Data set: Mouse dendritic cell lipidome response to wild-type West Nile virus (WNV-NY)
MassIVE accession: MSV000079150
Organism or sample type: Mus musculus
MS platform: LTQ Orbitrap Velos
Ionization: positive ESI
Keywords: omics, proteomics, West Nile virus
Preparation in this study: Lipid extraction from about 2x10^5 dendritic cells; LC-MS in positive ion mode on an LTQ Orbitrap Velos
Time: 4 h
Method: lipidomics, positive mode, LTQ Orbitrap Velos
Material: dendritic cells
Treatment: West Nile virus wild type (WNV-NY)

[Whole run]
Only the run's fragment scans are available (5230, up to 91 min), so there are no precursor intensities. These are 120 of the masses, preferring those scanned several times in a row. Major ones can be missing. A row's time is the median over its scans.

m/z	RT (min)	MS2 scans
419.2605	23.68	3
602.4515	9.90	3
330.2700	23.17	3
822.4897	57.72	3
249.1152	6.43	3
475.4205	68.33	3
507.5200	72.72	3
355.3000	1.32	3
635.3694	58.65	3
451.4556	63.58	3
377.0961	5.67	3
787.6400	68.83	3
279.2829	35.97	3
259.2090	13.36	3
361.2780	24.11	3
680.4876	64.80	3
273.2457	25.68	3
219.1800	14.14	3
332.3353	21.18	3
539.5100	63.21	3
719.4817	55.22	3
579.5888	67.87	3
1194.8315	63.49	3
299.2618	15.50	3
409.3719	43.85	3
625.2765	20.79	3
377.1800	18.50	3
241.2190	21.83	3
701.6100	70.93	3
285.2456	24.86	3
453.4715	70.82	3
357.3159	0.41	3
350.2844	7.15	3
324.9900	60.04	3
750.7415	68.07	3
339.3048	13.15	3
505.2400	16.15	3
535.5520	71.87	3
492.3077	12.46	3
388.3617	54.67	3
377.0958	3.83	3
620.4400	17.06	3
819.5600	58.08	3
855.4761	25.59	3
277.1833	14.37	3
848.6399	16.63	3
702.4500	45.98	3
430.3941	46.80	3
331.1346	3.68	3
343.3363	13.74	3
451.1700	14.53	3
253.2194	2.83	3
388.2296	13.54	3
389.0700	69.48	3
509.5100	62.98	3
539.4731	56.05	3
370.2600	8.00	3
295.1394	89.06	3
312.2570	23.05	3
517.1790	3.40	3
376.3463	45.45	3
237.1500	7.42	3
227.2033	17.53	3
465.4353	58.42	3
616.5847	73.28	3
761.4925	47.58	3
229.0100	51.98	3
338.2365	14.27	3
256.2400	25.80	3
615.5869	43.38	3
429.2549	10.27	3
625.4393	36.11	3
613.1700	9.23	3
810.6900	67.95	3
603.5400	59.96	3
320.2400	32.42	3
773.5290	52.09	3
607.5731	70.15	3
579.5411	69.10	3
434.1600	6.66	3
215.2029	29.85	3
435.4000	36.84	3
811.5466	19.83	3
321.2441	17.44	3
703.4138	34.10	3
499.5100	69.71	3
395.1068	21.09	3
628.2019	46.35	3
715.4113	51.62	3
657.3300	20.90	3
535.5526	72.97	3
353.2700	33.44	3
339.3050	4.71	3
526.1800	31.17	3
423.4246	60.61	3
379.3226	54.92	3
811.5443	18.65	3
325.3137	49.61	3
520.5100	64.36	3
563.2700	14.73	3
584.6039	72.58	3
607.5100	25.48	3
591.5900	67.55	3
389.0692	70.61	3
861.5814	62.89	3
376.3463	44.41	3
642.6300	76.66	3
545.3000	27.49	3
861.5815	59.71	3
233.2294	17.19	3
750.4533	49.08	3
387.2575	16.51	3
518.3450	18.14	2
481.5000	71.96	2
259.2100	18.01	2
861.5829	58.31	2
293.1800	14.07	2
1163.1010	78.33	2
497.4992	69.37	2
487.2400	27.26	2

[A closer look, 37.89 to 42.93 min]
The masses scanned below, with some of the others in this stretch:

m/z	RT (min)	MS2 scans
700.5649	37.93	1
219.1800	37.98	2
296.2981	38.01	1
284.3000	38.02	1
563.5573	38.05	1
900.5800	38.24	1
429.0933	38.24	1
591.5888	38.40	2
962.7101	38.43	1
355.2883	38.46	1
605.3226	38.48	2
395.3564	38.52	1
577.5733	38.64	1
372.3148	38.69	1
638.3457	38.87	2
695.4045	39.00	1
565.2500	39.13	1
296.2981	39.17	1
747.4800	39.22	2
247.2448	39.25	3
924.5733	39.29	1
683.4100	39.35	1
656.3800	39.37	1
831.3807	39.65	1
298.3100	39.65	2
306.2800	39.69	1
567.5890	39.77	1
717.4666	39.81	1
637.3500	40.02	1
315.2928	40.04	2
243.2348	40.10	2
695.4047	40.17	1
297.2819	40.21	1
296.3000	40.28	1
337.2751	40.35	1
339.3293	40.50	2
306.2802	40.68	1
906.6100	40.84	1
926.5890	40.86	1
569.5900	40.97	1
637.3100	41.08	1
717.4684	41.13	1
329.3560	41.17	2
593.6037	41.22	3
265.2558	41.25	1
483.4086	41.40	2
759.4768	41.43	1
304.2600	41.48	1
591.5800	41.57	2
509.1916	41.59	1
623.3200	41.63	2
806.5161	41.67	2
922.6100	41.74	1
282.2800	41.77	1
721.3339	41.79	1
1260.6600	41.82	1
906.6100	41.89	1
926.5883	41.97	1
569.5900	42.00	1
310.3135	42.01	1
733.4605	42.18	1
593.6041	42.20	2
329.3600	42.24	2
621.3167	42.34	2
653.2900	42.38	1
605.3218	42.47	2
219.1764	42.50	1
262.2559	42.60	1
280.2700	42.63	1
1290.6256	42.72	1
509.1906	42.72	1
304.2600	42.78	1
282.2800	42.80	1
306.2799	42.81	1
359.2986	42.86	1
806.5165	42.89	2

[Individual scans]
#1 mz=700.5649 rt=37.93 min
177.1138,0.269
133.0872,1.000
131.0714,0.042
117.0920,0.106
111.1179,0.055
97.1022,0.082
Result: [M+NH4]+ of C36H74O11; a weak lead is CCCCCCCCCCCCCCCCOCCOCCOCCOCCOCCOCCOCCOCCOCCOCCO or something close to it. Confidence 0.52.
Ranked candidates for C36H74O11 [M+NH4]+:
- CCCCCCCCCCCCCCCCOCCOCCOCCOCCOCCOCCOCCOCCOCCOCCO 31%
- something else 69%
Fragment ions:
- 177.1138 C8H17O4+
- 133.0872 C6H13O3+
- 131.0714 C6H11O3+
- 117.0920 C6H13O2+
- 111.1179 C8H15+
- 97.1022 C7H13+

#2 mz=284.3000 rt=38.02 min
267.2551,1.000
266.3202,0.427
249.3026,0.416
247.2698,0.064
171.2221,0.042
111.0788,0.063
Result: Best ion formula, uncertain: C18H38NO+. This scan alone may not settle the call.

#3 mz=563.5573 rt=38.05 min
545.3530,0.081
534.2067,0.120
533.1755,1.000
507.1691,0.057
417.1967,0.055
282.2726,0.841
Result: Best ion formula, uncertain: C36H71N2O2+. This ion alone may not settle the call. Much of the strong signal is not assigned to this ion.

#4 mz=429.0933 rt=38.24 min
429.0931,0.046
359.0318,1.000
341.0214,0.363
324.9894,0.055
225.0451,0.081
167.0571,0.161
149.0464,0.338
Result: Reads as siloxane background ion. Confidence 0.95.

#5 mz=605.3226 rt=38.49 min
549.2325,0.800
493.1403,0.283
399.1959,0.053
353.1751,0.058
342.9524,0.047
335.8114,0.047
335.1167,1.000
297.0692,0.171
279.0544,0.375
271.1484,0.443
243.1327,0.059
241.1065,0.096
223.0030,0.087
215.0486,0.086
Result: Composition C33H51O6P2+; not identified further. This scan alone may not settle the call.

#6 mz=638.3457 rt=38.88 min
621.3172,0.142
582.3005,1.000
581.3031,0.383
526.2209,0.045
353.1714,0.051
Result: Neutral losses: NH3 to 621.3172. Candidate ion formulas, none certain: C35H48N3O8+, score 0.14. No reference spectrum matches.

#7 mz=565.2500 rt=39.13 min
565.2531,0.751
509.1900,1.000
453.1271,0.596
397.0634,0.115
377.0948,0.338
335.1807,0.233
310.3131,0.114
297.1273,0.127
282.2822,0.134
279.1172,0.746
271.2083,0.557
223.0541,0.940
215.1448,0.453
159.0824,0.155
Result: Best ion formula, uncertain: C29H43O7P2+. Confidence 0.58.
Fragment ions:
- 565.2531 C29H43O7P2+ (precursor)
- 509.1900 C25H35O7P2+ (loss of C4H8)
- 453.1271 C21H27O7P2+ (loss of C8H16)
- 397.0634 C17H19O7P2+ (loss of C12H24)
- 377.0948 C15H23O7P2+ (loss of C14H20)
- 271.2083 C19H27O+
- 215.1448 C15H19O+
- 159.0824 C11H11O+

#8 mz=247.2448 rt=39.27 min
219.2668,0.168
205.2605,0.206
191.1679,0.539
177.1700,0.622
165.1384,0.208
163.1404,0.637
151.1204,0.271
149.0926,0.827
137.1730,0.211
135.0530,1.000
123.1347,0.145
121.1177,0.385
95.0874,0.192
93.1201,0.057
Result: Composition C18H31+; not identified further. This scan alone may not settle the call. Much of the strong signal is not assigned to this ion.

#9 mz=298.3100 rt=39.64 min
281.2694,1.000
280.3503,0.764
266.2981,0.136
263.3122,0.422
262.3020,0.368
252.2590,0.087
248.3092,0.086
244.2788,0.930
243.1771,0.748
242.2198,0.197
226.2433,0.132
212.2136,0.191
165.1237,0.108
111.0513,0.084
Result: Neutral losses: 3 H2O to 244.2788. Formula: undetermined. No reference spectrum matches.

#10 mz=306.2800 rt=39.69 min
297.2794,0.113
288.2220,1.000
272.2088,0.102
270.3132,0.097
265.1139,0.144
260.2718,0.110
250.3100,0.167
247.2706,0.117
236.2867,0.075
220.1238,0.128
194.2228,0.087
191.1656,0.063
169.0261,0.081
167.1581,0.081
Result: Best ion formula, uncertain: C18H37NNaO+. This ion alone may not settle the call. Much of the strong signal is not assigned to this ion.

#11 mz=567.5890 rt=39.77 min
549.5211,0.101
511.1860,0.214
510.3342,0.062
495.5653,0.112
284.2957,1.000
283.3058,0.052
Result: Possibly a dimer of the ion at 284.2957. Candidate ion formulas, none certain: C36H75N2O2+, score 0.33. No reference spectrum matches.

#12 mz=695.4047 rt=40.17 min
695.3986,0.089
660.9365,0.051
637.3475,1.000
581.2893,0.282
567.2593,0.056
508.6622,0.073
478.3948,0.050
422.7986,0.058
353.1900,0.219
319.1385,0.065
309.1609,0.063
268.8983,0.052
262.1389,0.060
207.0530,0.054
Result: Formula: undetermined. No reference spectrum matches.

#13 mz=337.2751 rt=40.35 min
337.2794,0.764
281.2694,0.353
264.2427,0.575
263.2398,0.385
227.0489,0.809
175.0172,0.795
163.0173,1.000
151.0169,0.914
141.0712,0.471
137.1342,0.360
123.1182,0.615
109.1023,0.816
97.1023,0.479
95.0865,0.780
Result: Best ion formula, uncertain: C21H37O3+. Confidence 0.70.
Fragment ions:
- 337.2794 C21H37O3+ (precursor)
- 263.2398 C18H31O+ (loss of C3H6O2)
- 141.0712 C11H9+
- 137.1342 C10H17+
- 123.1182 C9H15+
- 109.1023 C8H13+
- 97.1023 C7H13+
- 95.0865 C7H11+

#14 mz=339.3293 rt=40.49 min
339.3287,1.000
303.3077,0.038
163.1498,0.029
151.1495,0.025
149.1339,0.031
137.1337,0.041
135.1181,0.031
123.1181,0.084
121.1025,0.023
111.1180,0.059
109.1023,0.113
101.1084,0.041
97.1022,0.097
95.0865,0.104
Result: Level 4: C22H42O2 | [M+H]+.
Fragment ions:
- 339.3287 C22H43O2+ (precursor)
- 303.3077 C22H39+ (loss of 2 H2O)
- 163.1498 C12H19+
- 151.1495 C11H19+ (loss of C11H24O2)
- 149.1339 C11H17+
- 137.1337 C10H17+
- 135.1181 C10H15+
- 123.1181 C9H15+
- 121.1025 C9H13+
- 111.1180 C8H15+
- 109.1023 C8H13+
- 97.1022 C7H13+
- 95.0865 C7H11+

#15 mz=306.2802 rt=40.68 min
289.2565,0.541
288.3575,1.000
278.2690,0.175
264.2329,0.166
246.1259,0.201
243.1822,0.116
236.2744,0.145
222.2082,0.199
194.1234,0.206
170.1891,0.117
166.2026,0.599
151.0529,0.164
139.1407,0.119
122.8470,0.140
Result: Neutral losses: NH3 to 289.2565, C3H6 to 264.2329. Formula: undetermined. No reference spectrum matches.

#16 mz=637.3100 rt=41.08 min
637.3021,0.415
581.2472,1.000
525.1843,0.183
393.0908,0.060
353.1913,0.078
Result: Neutral losses: C4H8 to 581.2472. Candidate ion formulas, none certain: C33H51O8P2+, score 0.09. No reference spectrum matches.

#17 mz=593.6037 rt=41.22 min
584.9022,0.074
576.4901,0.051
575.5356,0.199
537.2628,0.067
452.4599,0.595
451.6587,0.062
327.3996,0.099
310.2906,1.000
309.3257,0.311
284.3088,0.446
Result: [M+H]+ of C38H76N2O2; a weak lead is CCCCCCCCCCCCCCCCCC(=O)NCCNC(=O)CCCCCCCCCCCCCCCCC or something close to it. This scan alone may not settle the call. Confidence 0.61.

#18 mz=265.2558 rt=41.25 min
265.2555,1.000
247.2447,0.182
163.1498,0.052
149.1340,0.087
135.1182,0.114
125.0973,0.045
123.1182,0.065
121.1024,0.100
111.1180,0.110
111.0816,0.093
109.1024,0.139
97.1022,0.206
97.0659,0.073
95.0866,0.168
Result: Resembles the [M+H-H2O]+ spectrum of Lactobacillic acid (CCCCCCC1CC1CCCCCCCCCC(=O)O, m/z 279.2682); the precursor differs by -CH2. 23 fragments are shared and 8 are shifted. That gives C18H33O+.
Fragment ions:
- 265.2555 C18H33O+ (precursor)
- 247.2447 C18H31+ (loss of H2O)
- 163.1498 C12H19+ (loss of C6H14O)
- 149.1340 C11H17+ (loss of C7H16O)
- 135.1182 C10H15+ (loss of C8H18O)
- 125.0973 C8H13O+ (loss of C10H20)
- 123.1182 C9H15+ (loss of C9H18O)
- 121.1024 C9H13+ (loss of C9H20O)
- 111.1180 C8H15+ (loss of C10H18O)
- 111.0816 C7H11O+ (loss of C11H22)
- 109.1024 C8H13+ (loss of C10H20O)
- 97.1022 C7H13+ (loss of C11H20O)
- 97.0659 C6H9O+ (loss of C12H24)
- 95.0866 C7H11+ (loss of C11H22O)

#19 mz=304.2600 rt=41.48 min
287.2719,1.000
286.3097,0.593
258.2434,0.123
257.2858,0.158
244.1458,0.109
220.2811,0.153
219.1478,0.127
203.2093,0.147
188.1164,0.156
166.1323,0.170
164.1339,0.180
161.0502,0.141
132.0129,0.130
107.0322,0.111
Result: Best ion formula, uncertain: C18H35NNaO+. This ion alone may not settle the call. Much of the strong signal is not assigned to this ion.

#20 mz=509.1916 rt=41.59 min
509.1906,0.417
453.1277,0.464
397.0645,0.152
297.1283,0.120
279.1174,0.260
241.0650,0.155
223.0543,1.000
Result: Reads as metal adduct ion. Confidence 0.66.

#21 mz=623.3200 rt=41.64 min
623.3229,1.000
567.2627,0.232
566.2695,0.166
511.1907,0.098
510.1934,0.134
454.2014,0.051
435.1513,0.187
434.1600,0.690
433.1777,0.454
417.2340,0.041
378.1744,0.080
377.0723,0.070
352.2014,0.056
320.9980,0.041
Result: Best ion formula, uncertain: C33H51O7P2+. The selected precursor is its M+2 isotope peak.

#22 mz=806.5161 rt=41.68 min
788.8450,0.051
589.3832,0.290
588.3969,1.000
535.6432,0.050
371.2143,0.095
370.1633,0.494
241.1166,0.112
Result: Ion C48H69N3NaO6+, likely [M+Na]+ of C48H69N3O6; structure open. This scan alone may not settle the call. Confidence 0.75.
Fragment ions:
- 241.1166 C9H18N2NaO4+

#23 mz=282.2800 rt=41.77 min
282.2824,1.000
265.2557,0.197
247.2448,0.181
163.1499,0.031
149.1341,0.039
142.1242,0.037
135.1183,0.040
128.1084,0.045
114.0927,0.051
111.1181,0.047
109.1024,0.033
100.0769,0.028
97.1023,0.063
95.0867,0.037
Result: A weak lead: FA 18:1 amide, C18H35NO, [M+H]+. Confidence 0.53.
Fragment ions:
- 282.2824 C18H36NO+ (precursor)
- 265.2557 C18H33O+ (loss of NH3)
- 247.2448 C18H31+ (loss of H2O + NH3)
- 149.1341 C11H17+
- 142.1242 C8H16NO+ (loss of C10H20)
- 135.1183 C10H15+
- 128.1084 C7H14NO+ (loss of C11H22)
- 114.0927 C6H12NO+ (loss of C12H24)
- 111.1181 C8H15+ (loss of C10H21NO)
- 109.1024 C8H13+ (loss of C10H23NO)
- 100.0769 C5H10NO+ (loss of C13H26)
- 97.1023 C7H13+ (loss of C11H23NO)
- 95.0867 C7H11+ (loss of C11H25NO)

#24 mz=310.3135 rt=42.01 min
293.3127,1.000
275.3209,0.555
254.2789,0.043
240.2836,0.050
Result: Best ion formula, uncertain: C20H40NO+. Confidence 0.61.

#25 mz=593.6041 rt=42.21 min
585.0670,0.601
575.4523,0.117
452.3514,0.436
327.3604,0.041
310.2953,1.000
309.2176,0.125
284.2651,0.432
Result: Best ion formula, uncertain: C38H77N2O2+. This scan alone may not settle the call. Much of the strong signal is not assigned to this ion.

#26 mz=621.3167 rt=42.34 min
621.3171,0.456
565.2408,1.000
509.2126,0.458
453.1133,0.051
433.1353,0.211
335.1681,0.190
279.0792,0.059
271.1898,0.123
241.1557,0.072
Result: Composition C33H51O7P2+; not identified further. This scan alone may not settle the call. Much of the strong signal is not assigned to this ion.

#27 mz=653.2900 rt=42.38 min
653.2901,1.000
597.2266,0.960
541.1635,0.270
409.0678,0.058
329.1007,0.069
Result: Neutral losses: C4H8 to 597.2266. Candidate ion formulas, none certain: C36H40F3N2O6+, score 0.27. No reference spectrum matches.

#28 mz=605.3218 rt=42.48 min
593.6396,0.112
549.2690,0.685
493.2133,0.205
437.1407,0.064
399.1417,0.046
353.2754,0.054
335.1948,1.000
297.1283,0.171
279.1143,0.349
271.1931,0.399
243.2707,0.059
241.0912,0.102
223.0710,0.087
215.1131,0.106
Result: Composition C33H51O6P2+; not identified further. This scan alone may not settle the call.

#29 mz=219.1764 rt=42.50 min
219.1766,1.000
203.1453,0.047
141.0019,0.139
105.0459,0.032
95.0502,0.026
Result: Best ion formula, uncertain: C15H23O+.

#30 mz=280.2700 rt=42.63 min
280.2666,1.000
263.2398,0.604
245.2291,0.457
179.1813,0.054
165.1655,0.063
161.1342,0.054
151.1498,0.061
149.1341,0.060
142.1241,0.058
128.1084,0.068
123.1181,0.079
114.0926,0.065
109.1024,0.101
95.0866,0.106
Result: Formula: undetermined. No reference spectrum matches.

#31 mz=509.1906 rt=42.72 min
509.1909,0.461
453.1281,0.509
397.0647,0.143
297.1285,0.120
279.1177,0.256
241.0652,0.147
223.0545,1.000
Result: Reads as metal adduct ion. Confidence 0.66.

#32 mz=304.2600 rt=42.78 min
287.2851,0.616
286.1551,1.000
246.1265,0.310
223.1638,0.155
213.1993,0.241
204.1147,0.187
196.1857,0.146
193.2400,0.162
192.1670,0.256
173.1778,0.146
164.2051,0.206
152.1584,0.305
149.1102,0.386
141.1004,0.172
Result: Composition C18H35NNaO+; not identified further. This ion alone may not settle the call.

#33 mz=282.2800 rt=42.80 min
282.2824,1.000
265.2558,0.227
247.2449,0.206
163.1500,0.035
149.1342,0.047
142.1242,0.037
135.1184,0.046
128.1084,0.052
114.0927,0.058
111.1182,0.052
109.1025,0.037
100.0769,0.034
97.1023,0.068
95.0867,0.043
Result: A weak lead: FA 18:1 amide, C18H35NO, [M+H]+. Confidence 0.53.
Fragment ions:
- 282.2824 C18H36NO+ (precursor)
- 265.2558 C18H33O+ (loss of NH3)
- 247.2449 C18H31+ (loss of H2O + NH3)
- 149.1342 C11H17+
- 142.1242 C8H16NO+ (loss of C10H20)
- 135.1184 C10H15+
- 128.1084 C7H14NO+ (loss of C11H22)
- 114.0927 C6H12NO+ (loss of C12H24)
- 111.1182 C8H15+ (loss of C10H21NO)
- 109.1025 C8H13+ (loss of C10H23NO)
- 100.0769 C5H10NO+ (loss of C13H26)
- 97.1023 C7H13+ (loss of C11H23NO)
- 95.0867 C7H11+ (loss of C11H25NO)

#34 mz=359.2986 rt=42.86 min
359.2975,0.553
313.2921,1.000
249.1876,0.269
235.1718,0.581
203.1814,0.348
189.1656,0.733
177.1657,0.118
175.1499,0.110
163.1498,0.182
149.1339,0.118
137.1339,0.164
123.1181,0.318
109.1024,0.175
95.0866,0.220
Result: Composition C24H39O2+; not identified further. Confidence 0.96. Likely class: Prenol lipids.
Fragment ions:
- 359.2975 C24H39O2+ (precursor)
- 313.2921 C23H37+ (loss of CH2O2)
- 249.1876 C16H25O2+ (loss of C8H14)
- 235.1718 C15H23O2+ (loss of C9H16)
- 203.1814 C15H23+ (loss of C9H16O2)
- 189.1656 C14H21+ (loss of C10H18O2)
- 177.1657 C13H21+ (loss of C11H18O2)
- 175.1499 C13H19+ (loss of C11H20O2)
- 163.1498 C12H19+ (loss of C12H20O2)
- 149.1339 C11H17+
- 137.1339 C10H17+
- 123.1181 C9H15+
- 109.1024 C8H13+
- 95.0866 C7H11+

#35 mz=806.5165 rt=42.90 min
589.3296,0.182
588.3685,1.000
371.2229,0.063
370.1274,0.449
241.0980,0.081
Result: Ion C48H69N3NaO6+, likely [M+Na]+ of C48H69N3O6; structure open. Confidence 0.75. Likely class: Benzene and substituted derivatives. This scan alone may not settle the call.

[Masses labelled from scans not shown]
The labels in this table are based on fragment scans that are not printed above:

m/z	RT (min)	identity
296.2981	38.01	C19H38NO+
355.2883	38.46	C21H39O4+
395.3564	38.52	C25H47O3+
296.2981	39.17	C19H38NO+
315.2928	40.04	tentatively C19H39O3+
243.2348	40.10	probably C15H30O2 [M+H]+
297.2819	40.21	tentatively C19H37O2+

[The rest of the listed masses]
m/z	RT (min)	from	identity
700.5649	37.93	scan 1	tentatively CCCCCCCCCCCCCCCCOCCOCCOCCOCCOCCOCCOCCOCCOCCOCCO or an isomer, C36H74O11 [M+NH4]+, usually a lab contaminant
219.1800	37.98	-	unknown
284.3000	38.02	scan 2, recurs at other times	tentatively C18H38NO+ (perhaps background, or a peak's tail)
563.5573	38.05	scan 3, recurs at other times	tentatively C36H71N2O2+ (the spectrum may be mixed) (perhaps background, or a peak's tail)
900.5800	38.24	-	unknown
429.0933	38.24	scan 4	probably a siloxane background ion
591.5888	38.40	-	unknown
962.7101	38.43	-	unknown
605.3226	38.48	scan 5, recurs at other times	probably C33H51O6P2+ (perhaps background, or a peak's tail)
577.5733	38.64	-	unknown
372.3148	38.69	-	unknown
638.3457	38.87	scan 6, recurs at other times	unknown (perhaps background, or a peak's tail)
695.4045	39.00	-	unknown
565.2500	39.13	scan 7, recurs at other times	tentatively C29H43O7P2+ (perhaps background, or a peak's tail)
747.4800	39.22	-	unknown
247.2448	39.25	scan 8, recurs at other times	probably C18H31+ (the spectrum may be mixed) (perhaps background, or a peak's tail)
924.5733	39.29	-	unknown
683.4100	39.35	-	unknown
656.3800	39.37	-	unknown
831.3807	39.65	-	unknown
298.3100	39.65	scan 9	unknown
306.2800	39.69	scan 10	tentatively C18H37NNaO+ (the spectrum may be mixed)
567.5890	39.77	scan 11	unknown
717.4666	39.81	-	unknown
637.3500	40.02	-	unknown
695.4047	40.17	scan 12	unknown
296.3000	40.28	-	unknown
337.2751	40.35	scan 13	tentatively C21H37O3+
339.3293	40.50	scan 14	probably C22H42O2 [M+H]+
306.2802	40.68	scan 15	unknown
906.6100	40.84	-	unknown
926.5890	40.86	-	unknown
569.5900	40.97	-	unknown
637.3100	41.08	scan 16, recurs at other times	unknown (perhaps background, or a peak's tail)
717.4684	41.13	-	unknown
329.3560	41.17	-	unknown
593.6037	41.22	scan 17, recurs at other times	tentatively CCCCCCCCCCCCCCCCCC(=O)NCCNC(=O)CCCCCCCCCCCCCCCCC or an isomer, C38H76N2O2 [M+H]+, usually a lab contaminant (perhaps background, or a peak's tail)
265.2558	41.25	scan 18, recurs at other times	C18H33O+ (perhaps background, or a peak's tail)
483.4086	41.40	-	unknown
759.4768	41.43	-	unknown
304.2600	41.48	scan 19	tentatively C18H35NNaO+ (the spectrum may be mixed)
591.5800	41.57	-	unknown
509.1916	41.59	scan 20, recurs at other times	probably a metal adduct ion (perhaps background, or a peak's tail)
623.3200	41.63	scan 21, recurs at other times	perhaps an isotope peak of C33H51O7P2+ (perhaps background, or a peak's tail)
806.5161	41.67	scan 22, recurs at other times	probably C48H69N3O6 [M+Na]+ (perhaps background, or a peak's tail)
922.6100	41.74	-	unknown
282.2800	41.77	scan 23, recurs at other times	tentatively FA 18:1 amide, C18H35NO [M+H]+, usually a lab contaminant (perhaps background, or a peak's tail)
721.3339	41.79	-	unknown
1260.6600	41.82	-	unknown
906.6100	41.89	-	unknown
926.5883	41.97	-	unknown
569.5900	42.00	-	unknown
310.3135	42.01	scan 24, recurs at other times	tentatively C20H40NO+ (perhaps background, or a peak's tail)
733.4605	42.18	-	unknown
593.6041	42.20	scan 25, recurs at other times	tentatively C38H77N2O2+ (the spectrum may be mixed) (perhaps background, or a peak's tail)
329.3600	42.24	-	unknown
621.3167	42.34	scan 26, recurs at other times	probably C33H51O7P2+ (the spectrum may be mixed) (perhaps background, or a peak's tail)
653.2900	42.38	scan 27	unknown
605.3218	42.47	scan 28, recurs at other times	probably C33H51O6P2+ (perhaps background, or a peak's tail)
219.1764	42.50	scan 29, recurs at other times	tentatively C15H23O+ (perhaps background, or a peak's tail)
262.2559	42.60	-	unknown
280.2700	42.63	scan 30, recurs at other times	unknown (perhaps background, or a peak's tail)
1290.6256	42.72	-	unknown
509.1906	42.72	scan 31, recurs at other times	probably a metal adduct ion (perhaps background, or a peak's tail)
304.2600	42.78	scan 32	probably C18H35NNaO+
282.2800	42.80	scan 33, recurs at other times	tentatively FA 18:1 amide, C18H35NO [M+H]+, usually a lab contaminant (perhaps background, or a peak's tail)
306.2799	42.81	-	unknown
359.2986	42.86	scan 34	C24H39O2+
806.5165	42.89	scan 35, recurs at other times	probably C48H69N3O6 [M+Na]+ (perhaps background, or a peak's tail)